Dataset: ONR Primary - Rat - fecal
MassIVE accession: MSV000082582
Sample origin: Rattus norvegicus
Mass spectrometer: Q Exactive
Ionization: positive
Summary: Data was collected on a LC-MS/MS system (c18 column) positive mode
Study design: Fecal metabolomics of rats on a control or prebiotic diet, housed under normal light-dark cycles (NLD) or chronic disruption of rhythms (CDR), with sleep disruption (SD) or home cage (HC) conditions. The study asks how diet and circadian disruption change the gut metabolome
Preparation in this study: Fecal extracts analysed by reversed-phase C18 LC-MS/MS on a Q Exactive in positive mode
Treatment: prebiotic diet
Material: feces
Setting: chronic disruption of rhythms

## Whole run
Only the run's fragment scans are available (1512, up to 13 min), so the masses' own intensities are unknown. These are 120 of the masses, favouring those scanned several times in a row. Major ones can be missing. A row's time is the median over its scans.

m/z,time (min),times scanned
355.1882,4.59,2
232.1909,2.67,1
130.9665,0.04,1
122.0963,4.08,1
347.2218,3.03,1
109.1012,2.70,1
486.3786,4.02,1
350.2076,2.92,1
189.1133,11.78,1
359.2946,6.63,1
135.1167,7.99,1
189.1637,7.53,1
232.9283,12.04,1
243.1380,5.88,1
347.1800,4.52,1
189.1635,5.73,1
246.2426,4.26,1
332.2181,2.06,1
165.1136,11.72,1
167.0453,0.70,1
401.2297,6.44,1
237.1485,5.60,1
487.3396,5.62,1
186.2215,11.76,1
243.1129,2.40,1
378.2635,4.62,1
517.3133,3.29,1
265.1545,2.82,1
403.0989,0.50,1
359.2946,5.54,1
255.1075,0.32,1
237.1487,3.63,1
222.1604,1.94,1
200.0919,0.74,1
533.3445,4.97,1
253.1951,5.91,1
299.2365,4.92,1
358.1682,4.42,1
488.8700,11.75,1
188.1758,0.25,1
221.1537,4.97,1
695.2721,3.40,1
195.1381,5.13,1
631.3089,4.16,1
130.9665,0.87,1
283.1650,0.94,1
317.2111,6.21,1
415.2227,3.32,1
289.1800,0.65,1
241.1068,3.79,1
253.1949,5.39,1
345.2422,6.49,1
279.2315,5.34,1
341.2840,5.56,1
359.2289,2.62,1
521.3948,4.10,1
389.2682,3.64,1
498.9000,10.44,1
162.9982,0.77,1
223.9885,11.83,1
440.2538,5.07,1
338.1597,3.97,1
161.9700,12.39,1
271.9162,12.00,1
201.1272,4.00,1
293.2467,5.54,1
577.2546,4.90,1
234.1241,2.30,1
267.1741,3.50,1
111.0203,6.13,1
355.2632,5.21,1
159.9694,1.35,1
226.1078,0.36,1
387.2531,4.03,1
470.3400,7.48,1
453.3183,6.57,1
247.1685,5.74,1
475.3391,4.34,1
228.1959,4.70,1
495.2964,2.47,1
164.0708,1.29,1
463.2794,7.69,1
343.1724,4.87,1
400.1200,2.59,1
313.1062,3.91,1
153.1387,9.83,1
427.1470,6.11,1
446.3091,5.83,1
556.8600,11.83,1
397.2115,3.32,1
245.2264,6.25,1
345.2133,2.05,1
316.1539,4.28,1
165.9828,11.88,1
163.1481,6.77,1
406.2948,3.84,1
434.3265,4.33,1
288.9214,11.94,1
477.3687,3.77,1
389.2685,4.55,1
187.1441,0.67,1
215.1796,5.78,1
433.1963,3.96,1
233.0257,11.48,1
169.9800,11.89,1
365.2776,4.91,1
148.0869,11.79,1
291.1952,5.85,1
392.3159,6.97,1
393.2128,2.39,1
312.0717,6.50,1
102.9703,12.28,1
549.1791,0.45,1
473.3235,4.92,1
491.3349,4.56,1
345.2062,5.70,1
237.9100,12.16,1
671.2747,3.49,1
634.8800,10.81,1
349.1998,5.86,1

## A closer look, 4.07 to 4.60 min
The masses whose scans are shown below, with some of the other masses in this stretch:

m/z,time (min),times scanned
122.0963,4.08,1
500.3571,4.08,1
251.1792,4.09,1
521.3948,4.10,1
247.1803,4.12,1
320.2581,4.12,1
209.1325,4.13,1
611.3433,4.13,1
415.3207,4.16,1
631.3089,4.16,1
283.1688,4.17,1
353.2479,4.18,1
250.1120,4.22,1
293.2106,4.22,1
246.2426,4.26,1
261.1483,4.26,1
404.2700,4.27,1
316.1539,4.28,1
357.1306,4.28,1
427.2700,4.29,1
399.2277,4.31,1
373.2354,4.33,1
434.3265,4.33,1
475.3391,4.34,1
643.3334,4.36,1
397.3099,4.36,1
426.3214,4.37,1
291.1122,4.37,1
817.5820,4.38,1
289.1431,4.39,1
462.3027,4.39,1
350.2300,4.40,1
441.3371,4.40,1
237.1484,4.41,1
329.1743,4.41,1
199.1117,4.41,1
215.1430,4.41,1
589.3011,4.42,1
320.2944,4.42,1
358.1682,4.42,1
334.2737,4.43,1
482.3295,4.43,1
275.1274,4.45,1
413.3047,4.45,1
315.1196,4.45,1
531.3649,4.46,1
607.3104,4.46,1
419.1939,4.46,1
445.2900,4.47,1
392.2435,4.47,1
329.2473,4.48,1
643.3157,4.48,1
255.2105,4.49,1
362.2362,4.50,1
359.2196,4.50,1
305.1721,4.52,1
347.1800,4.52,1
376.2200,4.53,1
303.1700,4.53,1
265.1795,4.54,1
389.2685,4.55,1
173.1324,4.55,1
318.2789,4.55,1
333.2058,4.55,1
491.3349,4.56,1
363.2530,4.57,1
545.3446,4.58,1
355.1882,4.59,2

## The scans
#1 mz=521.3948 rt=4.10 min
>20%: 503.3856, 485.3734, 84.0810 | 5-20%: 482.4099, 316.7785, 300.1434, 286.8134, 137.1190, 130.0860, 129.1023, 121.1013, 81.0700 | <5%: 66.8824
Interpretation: Likely formula C30H52N2O5 ([M+H]+, ion C30H53N2O5+). Likely class: Steroids and steroid derivatives.
Possible structures for C30H52N2O5 [M+H]+ (probability): 0.05 Lys-CDCA, CC(CCC(=O)NC(CCCCN)C(=O)O)C1CCC2C3C(O)CC4CC(O)CCC4(C)C3CCC12C | 0.04 CC(CCC(=O)NCCCCC(N)C(=O)O)C1CCC2C3C(O)CC4CC(O)CCC4(C)C3CCC12C (in silico) | 0.04 CC(CCC(=O)NCCCCC(N)C(=O)O)C1CCC2C3CCC4CC(O)CCC4(C)C3CC(O)C12C | 0.04 CC(CCC(=O)NCCCCC(N)C(=O)O)C1CCC2C3CC(O)C4CC(O)CCC4(C)C3CCC12C (in silico) | 0.83 other
Annotated peaks: 81.0700 C6H9+ | 84.0810 C5H10N+ | 121.1013 C9H13+ | 129.1023 C6H13N2O+ | 130.0860 C6H12NO2+ | 485.3734 C30H49N2O3+ (loss of 2 H2O) | 503.3856 C30H51N2O4+ (loss of H2O)

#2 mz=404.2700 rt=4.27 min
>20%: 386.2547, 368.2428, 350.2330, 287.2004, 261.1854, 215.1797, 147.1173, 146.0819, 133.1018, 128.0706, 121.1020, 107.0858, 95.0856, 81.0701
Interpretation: By mass alone: 147.1173 C11H15+, 146.0819 C6H12NO3+, 133.1018 C10H13+, 128.0706 C6H10NO2+, 121.1020 C9H13+, 107.0858 C8H11+, 95.0856 C7H11+, 81.0701 C6H9+.

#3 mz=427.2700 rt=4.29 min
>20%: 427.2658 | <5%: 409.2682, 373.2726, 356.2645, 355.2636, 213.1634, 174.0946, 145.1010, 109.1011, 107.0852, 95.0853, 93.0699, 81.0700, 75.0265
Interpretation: By mass alone: 145.1010 C11H13+, 109.1011 C8H13+, 107.0852 C8H11+, 95.0853 C7H11+, 93.0699 C7H9+, 81.0700 C6H9+.

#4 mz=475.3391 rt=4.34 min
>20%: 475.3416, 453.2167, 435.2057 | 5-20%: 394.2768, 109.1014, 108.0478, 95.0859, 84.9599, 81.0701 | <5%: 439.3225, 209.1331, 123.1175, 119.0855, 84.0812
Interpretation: By mass alone: 123.1175 C9H15+, 119.0855 C9H11+, 109.1014 C8H13+, 95.0859 C7H11+, 84.0812 C5H10N+, 81.0701 C6H9+.

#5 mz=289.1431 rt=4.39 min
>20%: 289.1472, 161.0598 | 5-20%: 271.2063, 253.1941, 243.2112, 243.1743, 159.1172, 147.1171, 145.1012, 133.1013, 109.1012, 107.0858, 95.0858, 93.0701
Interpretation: Likely formula C17H20O4 ([M+H]+, ion C17H21O4+). Likely class: Prenol lipids.
Possible structures for C17H20O4 [M+H]+ (probability): 0.44 CC1(C(=O)O)CCCC2(C)c3ccc(O)cc3C(=O)CC12 | 0.56 other
Annotated peaks: 93.0701 C7H9+ | 95.0858 C7H11+ | 107.0858 C8H11+ | 109.1012 C8H13+ | 133.1013 C10H13+ | 145.1012 C11H13+ | 147.1171 C11H15+ | 159.1172 C12H15+ | 161.0598 C10H9O2+ | 289.1472 C17H21O4+ precursor

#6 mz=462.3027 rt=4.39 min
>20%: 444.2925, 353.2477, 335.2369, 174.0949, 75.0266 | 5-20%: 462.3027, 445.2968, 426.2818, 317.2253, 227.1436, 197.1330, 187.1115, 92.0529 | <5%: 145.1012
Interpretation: Best ion formula, uncertain: C27H44NO3S+. Another ion of the same compound would help confirm this.
Annotated peaks: 75.0266 C3H7S+ | 92.0529 C3H10NS+ | 145.1012 C11H13+ | 174.0949 C8H16NOS+ | 187.1115 C13H15O+ | 197.1330 C15H17+ | 227.1436 C16H19O+ | 317.2253 C24H29+ | 335.2369 C24H31O+ | 353.2477 C24H33O2+ | 426.2818 C27H40NOS+ (loss of 2 H2O) | 444.2925 C27H42NO2S+ (loss of H2O) | 462.3027 C27H44NO3S+ precursor

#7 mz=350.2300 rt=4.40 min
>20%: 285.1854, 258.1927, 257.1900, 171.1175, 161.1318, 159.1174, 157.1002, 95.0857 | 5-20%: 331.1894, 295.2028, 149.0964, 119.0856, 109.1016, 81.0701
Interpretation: By mass alone: 149.0964 C10H13O+, 119.0856 C9H11+, 109.1016 C8H13+, 95.0857 C7H11+, 81.0701 C6H9+.

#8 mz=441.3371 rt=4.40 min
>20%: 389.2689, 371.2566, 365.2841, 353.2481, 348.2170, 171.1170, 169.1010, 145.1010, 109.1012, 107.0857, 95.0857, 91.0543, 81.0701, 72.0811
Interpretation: Best ion formula, uncertain: C29H45O3+.
Annotated peaks: 81.0701 C6H9+ | 91.0543 C7H7+ | 95.0857 C7H11+ | 107.0857 C8H11+ | 109.1012 C8H13+ | 145.1010 C11H13+ | 169.1010 C13H13+ | 171.1170 C13H15+ | 353.2481 C24H33O2+ (loss of C5H12O) | 365.2841 C26H37O+ (loss of C3H8O2)

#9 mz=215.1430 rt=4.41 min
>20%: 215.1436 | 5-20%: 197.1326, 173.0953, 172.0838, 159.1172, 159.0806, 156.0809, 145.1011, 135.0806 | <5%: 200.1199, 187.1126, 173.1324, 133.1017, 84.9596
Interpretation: Composition C15H19O+; not identified further.
Annotated peaks: 133.1017 C10H13+ (loss of C5H6O) | 135.0806 C9H11O+ (loss of C6H8) | 145.1011 C11H13+ (loss of C4H6O) | 159.0806 C11H11O+ (loss of C4H8) | 159.1172 C12H15+ (loss of C3H4O) | 173.1324 C13H17+ (loss of C2H2O) | 187.1126 C13H15O+ (loss of C2H4) | 197.1326 C15H17+ (loss of H2O) | 200.1199 C14H16O+• | 215.1436 C15H19O+ precursor

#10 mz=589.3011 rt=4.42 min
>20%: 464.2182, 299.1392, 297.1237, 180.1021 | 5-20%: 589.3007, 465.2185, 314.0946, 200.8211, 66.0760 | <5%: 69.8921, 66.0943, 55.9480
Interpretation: Likely formula C33H40N4O6 ([M+H]+, ion C33H41N4O6+).
Annotated peaks: 180.1021 C10H14NO2+ | 297.1237 C17H17N2O3+ | 299.1392 C17H19N2O3+ | 464.2182 C26H30N3O5+ | 465.2185 C30H29N2O3+ | 589.3007 C33H41N4O6+ precursor

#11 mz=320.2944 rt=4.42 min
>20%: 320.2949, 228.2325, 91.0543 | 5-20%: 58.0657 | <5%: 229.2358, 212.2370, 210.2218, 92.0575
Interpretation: Likely formula C21H38NO ([M]+, ion C21H38NO+). Likely class: Benzene and substituted derivatives.
Possible structures for C21H38NO [M]+ (probability): 0.48 benzyl-(12-hydroxydodecyl)-dimethylazanium, C[N+](C)(CCCCCCCCCCCCO)Cc1ccccc1 | 0.12 benzyl-(2-hydroxydodecyl)-dimethylazanium, CCCCCCCCCCC(O)C[N+](C)(C)Cc1ccccc1 | 0.10 benzyl-(11-hydroxydodecyl)-dimethylazanium, CC(O)CCCCCCCCCC[N+](C)(C)Cc1ccccc1 | 0.30 other
Annotated peaks: 58.0657 C3H8N+ | 91.0543 C7H7+ | 228.2325 C14H30NO+ (loss of C7H8) | 320.2949 C21H38NO+ precursor

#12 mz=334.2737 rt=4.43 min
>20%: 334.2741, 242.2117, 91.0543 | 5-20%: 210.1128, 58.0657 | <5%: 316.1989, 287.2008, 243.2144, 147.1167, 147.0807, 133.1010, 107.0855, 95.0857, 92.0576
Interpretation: Likely formula C21H36NO2 ([M]+, ion C21H36NO2+). Likely class: Benzene and substituted derivatives.
Possible structures for C21H36NO2 [M]+ (probability): 0.22 C[N+](C)(CCCCCCCCCCCC(=O)O)Cc1ccccc1 (in silico) | 0.78 other
Annotated peaks: 58.0657 C3H8N+ | 91.0543 C7H7+ | 242.2117 C14H28NO2+ (loss of C7H8) | 334.2741 C21H36NO2+ precursor

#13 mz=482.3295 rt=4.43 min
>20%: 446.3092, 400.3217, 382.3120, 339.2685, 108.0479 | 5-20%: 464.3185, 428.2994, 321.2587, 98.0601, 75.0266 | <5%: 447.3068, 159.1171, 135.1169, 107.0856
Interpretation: Likely formula C27H47NO4S ([M+H]+, ion C27H48NO4S+). Likely class: Steroids and steroid derivatives.
Possible structures for C27H47NO4S [M+H]+ (probability): 0.27 CC(CCC(=O)NCCS(C)=O)C1CCC2C3C(O)CC4CC(O)CCC4(C)C3CCC12C | 0.11 CC(CCC(=O)NCCS(C)=O)C1CCC2C3CCC4CC(O)CCC4(C)C3CC(O)C12C | 0.06 CC(CCC(=O)NCCS(C)=O)C1CCC2C3CC(O)C4CC(O)CCC4(C)C3CCC12C (in silico) | 0.56 other
Annotated peaks: 75.0266 C3H7S+ | 98.0601 C5H8NO+ | 108.0479 C3H10NOS+ | 321.2587 C24H33+ | 339.2685 C24H35O+ | 382.3120 C26H40NO+ | 400.3217 C26H42NO2+ | 428.2994 C27H42NOS+ (loss of 3 H2O) | 446.3092 C27H44NO2S+ (loss of 2 H2O) | 464.3185 C27H46NO3S+ (loss of H2O)

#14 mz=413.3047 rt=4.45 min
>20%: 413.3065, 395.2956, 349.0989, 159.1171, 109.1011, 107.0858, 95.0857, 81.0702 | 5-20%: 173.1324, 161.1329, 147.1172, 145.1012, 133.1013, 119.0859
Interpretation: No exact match. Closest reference: 9-acetyl-17-hydroxy-10,14-dimethyl-20-oxahexacyclo[11.9.0.0<2,10>.0<4,9>.0<14, 19>.0<19,21>]docosane, CC(=O)C12CCCCC1CC1C3CC4OC45CC(O)CCC5(C)C3CCC12C ([M+H-H2O]+ 369.2788), shifted by +44.0262 (+C2H4O). Ion formula C27H41O3+. The scaffold is a hypothesis.
Annotated peaks: 81.0702 C6H9+ | 95.0857 C7H11+ | 107.0858 C8H11+ | 109.1011 C8H13+ | 119.0859 C9H11+ | 133.1013 C10H13+ | 145.1012 C11H13+ | 147.1172 C11H15+ | 159.1171 C12H15+ | 161.1329 C12H17+ | 173.1324 C13H17+ | 395.2956 C27H39O2+ (loss of H2O) | 413.3065 C27H41O3+ precursor

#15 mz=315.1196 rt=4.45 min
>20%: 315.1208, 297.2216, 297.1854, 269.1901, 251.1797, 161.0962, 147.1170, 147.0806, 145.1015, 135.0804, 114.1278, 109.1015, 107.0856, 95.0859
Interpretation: By mass alone: 147.1170 C11H15+, 145.1015 C11H13+, 114.1278 C7H16N+, 109.1015 C8H13+, 107.0856 C8H11+, 95.0859 C7H11+.

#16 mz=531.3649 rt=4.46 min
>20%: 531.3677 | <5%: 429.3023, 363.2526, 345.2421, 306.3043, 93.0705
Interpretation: Best ion formula, uncertain: C30H52NaO6+.
Possible structures for C30H52O6 [M+Na]+ (probability): 0.07 CCCCCC(C=CC1C(O)CC(OC2CCCCO2)C1CCCCCCC=O)OC1CCCCO1 | 0.05 CC(=CCCC(C)(O)C1CCC(C2(C)CCC(C3(C)CCC(C(C)(C)O)O3)O2)O1)CCC1OC1(C)C | 0.03 CCCCCC(C=CC1C(OC2CCCCO2)CC(=O)C1CCCCCCCO)OC1CCCCO1 | 0.85 other
Annotated peaks: 93.0705 C7H9+ | 429.3023 C27H41O4+ | 531.3677 C30H52NaO6+ precursor

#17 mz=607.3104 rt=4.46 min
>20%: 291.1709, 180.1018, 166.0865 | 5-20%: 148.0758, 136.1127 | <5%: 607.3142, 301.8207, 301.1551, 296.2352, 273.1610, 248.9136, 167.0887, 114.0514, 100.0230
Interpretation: Composition C33H43N4O7+; not identified further. Likely class: Tetrapyrroles and derivatives.
Annotated peaks: 136.1127 C9H14N+ | 148.0758 C9H10NO+ | 166.0865 C9H12NO2+ | 180.1018 C10H14NO2+ | 273.1610 C16H21N2O2+ | 291.1709 C16H23N2O3+ | 301.1551 C17H21N2O3+ | 607.3142 C33H43N4O7+ precursor

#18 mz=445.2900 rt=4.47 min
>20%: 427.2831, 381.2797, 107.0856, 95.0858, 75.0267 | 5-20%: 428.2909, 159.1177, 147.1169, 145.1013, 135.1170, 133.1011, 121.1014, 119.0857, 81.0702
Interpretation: By mass alone: 159.1177 C12H15+, 147.1169 C11H15+, 145.1013 C11H13+, 135.1170 C10H15+, 133.1011 C10H13+, 121.1014 C9H13+, 119.0857 C9H11+, 107.0856 C8H11+, 95.0858 C7H11+, 81.0702 C6H9+.

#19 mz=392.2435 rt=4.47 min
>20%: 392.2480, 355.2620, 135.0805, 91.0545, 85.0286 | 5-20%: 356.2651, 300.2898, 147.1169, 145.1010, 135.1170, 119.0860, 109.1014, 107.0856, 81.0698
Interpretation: Composition C22H34NO5+; not identified further.
Annotated peaks: 81.0698 C6H9+ | 85.0286 C4H5O2+ | 91.0545 C7H7+ | 107.0856 C8H11+ | 109.1014 C8H13+ | 119.0860 C9H11+ | 135.0805 C9H11O+ | 135.1170 C10H15+ | 145.1010 C11H13+ | 147.1169 C11H15+ | 392.2480 C22H34NO5+ precursor

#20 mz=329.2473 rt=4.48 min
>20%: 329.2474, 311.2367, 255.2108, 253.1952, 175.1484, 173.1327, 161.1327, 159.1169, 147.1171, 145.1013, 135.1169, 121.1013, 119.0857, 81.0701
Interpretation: Composition C22H33O2+; not identified further. Likely class: Steroids and steroid derivatives.
Annotated peaks: 81.0701 C6H9+ | 119.0857 C9H11+ | 121.1013 C9H13+ | 135.1169 C10H15+ | 145.1013 C11H13+ | 147.1171 C11H15+ | 159.1169 C12H15+ | 161.1327 C12H17+ | 173.1327 C13H17+ | 175.1484 C13H19+ | 253.1952 C19H25+ (loss of C3H8O2) | 255.2108 C19H27+ (loss of C3H6O2) | 311.2367 C22H31O+ (loss of H2O) | 329.2474 C22H33O2+ precursor

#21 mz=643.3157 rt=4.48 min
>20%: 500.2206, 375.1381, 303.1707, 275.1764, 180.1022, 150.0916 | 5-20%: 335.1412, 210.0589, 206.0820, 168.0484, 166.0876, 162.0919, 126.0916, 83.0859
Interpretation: Likely formula C33H46N4O7S ([M+H]+, ion C33H47N4O7S+). Likely class: Tetrapyrroles and derivatives.
Annotated peaks: 83.0859 C6H11+ | 126.0916 C7H12NO+ | 150.0916 C9H12NO+ | 162.0919 C10H12NO+ | 168.0484 C8H10NOS+ | 180.1022 C10H14NO2+ | 206.0820 C11H12NO3+ | 210.0589 C10H12NO2S+ | 275.1764 C16H23N2O2+ | 303.1707 C17H23N2O3+ | 375.1381 C19H23N2O4S+ | 500.2206 C26H34N3O5S+

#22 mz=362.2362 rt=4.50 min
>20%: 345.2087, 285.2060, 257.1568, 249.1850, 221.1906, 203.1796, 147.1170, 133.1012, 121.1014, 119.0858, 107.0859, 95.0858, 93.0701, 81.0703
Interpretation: Best ion formula, uncertain: C18H36NO4S+.
Annotated peaks: 81.0703 C6H9+ | 93.0701 C7H9+ | 95.0858 C7H11+ | 107.0859 C8H11+ | 119.0858 C9H11+ | 121.1014 C9H13+ | 133.1012 C10H13+ | 147.1170 C11H15+ | 203.1796 C15H23+ | 221.1906 C15H25O+ | 249.1850 C16H25O2+ | 257.1568 C14H25O2S+ | 285.2060 C16H29O4+ (loss of C2H7NS) | 345.2087 C18H33O4S+ (loss of NH3)

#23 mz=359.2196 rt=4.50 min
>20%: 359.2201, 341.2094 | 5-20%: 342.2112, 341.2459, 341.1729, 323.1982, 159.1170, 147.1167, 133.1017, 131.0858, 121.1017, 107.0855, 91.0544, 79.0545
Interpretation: Likely formula C20H32O4 ([M+Na]+, ion C20H32NaO4+).
Possible structures for C20H32O4 [M+Na]+ (probability): 0.25 CC(C)=CCCC(=CCCC(C)=CCCC(=CCO)CO)C(=O)O | 0.19 PGB1, CCCCCC(O)C=CC1=C(CCCCCCC(=O)O)C(=O)CC1 | 0.10 Prostaglandin F2-alpha 1,15-lactone, CCCCCC1C=CC2C(O)CC(O)C2CC=CCCCC(=O)O1 | 0.04 CC(C)=CCCC(=CCCC(=CCCC(C)=CCO)C(=O)O)CO | 0.42 other
Annotated peaks: 79.0545 C6H7+ | 91.0544 C7H7+ | 107.0855 C8H11+ | 121.1017 C9H13+ | 131.0858 C10H11+ | 133.1017 C10H13+ | 147.1167 C11H15+ | 159.1170 C12H15+ | 341.2094 C20H30NaO3+ (loss of H2O) | 359.2201 C20H32NaO4+ precursor

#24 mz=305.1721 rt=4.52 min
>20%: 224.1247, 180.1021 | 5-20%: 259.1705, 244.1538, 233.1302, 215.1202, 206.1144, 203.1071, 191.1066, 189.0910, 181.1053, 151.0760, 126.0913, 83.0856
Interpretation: Best ion formula, uncertain: C18H25O4+. Much of the strong signal is not assigned to this ion.

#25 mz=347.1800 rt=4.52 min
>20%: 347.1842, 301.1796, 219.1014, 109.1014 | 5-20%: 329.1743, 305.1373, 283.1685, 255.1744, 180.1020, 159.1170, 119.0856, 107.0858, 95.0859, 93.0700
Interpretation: By mass alone: 159.1170 C12H15+, 119.0856 C9H11+, 109.1014 C8H13+, 107.0858 C8H11+, 95.0859 C7H11+, 93.0700 C7H9+.

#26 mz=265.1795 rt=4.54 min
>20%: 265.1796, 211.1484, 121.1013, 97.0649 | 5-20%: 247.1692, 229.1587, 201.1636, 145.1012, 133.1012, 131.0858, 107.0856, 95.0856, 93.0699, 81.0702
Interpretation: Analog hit: FA 18:2;O3 | [M+H-2H2O]+ | delta -28.0313 | -C2H4. That gives C16H25O3+. The link is tentative.
Annotated peaks: 81.0702 C6H9+ | 93.0699 C7H9+ | 95.0856 C7H11+ | 97.0649 C6H9O+ | 107.0856 C8H11+ | 121.1013 C9H13+ | 131.0858 C10H11+ | 133.1012 C10H13+ | 145.1012 C11H13+ | 201.1636 C15H21+ (loss of CH2O2 + H2O) | 211.1484 C16H19+ (loss of 3 H2O) | 229.1587 C16H21O+ (loss of 2 H2O) | 247.1692 C16H23O2+ (loss of H2O) | 265.1796 C16H25O3+ precursor

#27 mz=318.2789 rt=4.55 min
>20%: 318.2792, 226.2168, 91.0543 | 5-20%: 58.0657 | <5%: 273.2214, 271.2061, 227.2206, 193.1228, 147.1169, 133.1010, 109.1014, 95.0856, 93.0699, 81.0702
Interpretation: Likely formula C21H36NO ([M]+, ion C21H36NO+).
Possible structures for C21H36NO [M]+ (probability): 0.23 CC(=O)CCCCCCCCCC[N+](C)(C)Cc1ccccc1 (in silico) | 0.77 other
Annotated peaks: 58.0657 C3H8N+ | 81.0702 C6H9+ | 91.0543 C7H7+ | 147.1169 C11H15+ | 226.2168 C14H28NO+ (loss of C7H8) | 318.2792 C21H36NO+ precursor

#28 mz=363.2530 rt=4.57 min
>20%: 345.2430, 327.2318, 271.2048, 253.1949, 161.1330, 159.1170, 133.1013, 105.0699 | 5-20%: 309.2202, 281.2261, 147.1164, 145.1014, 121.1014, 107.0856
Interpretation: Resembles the [M+H]+ spectrum of Digitoxigenin (CC12CCC(O)CC1CCC1C2CCC2(C)C(C3=CC(=O)OC3)CCC12O, m/z 375.2530); the precursor differs by -C. That gives C22H34O4 ([M+H]+). The link is tentative.
Annotated peaks: 105.0699 C8H9+ | 107.0856 C8H11+ | 121.1014 C9H13+ | 133.1013 C10H13+ | 145.1014 C11H13+ | 147.1164 C11H15+ | 159.1170 C12H15+ | 161.1330 C12H17+ | 281.2261 C21H29+ | 309.2202 C22H29O+ (loss of 3 H2O) | 327.2318 C22H31O2+ (loss of 2 H2O) | 345.2430 C22H33O3+ (loss of H2O)

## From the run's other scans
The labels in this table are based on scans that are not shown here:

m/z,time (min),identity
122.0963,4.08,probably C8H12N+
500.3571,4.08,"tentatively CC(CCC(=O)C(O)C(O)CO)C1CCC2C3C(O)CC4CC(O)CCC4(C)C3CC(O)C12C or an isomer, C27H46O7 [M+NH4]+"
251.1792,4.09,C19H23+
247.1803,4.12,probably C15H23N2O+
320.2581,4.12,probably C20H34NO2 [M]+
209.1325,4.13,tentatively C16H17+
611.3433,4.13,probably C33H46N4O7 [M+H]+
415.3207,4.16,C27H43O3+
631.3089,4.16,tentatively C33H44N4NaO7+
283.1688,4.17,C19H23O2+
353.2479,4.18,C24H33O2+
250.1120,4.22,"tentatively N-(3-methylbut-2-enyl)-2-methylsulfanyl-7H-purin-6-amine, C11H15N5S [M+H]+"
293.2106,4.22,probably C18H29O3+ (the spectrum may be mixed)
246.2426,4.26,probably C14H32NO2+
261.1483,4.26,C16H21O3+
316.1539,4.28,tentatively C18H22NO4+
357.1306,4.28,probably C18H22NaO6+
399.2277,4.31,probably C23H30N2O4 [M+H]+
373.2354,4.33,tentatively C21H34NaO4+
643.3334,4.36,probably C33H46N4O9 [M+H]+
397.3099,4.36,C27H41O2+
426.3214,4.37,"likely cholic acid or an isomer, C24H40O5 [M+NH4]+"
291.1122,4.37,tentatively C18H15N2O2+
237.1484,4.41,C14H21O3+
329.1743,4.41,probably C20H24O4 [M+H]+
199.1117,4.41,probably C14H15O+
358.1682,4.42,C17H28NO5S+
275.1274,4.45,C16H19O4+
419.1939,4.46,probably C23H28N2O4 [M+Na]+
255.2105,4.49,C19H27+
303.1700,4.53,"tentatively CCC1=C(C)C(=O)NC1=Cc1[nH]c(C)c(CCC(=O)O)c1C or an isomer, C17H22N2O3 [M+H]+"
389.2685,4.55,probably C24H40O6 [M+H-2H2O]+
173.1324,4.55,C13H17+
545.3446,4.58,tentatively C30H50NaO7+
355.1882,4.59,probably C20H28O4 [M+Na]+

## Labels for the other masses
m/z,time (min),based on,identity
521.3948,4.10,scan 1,probably C30H52N2O5 [M+H]+
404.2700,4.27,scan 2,unknown
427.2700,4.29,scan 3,unknown
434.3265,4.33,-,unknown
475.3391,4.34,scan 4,unknown
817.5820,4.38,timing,probably [2M+H]+ of the molecule that gives 426.3214 (likely cholic acid or an isomer)
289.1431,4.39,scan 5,probably C17H20O4 [M+H]+
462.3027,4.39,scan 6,tentatively C27H44NO3S+
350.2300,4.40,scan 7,unknown
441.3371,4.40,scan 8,tentatively C29H45O3+
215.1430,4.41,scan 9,C15H19O+
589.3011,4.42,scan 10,probably C33H40N4O6 [M+H]+
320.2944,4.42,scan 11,probably C21H38NO [M]+
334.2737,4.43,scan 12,probably C21H36NO2 [M]+
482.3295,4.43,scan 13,probably C27H47NO4S [M+H]+
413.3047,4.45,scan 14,C27H41O3+
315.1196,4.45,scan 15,unknown
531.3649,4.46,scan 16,tentatively C30H52NaO6+
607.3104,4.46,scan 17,C33H43N4O7+
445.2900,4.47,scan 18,unknown
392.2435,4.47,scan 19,C22H34NO5+
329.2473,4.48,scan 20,C22H33O2+
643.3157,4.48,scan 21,probably C33H46N4O7S [M+H]+
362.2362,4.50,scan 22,tentatively C18H36NO4S+
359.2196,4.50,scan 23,probably C20H32O4 [M+Na]+
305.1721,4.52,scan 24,tentatively C18H25O4+ (the spectrum may be mixed)
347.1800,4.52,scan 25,unknown
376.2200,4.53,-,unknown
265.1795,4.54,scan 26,C16H25O3+
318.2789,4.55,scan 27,probably C21H36NO [M]+
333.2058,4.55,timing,probably [M+H]+ of the molecule that gives 355.1882 (C20H28O4)
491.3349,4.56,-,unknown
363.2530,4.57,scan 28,probably C22H34O4 [M+H]+

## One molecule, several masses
- At 4.37 min, 2 masses probably come from one molecule, likely cholic acid or an isomer (C24H40O5): 426.3214 [M+NH4]+ and 817.5820 [2M+H]+.
- At 4.59 min, 2 masses probably come from one molecule, C20H28O4: 355.1882 [M+Na]+ and 333.2058 [M+H]+.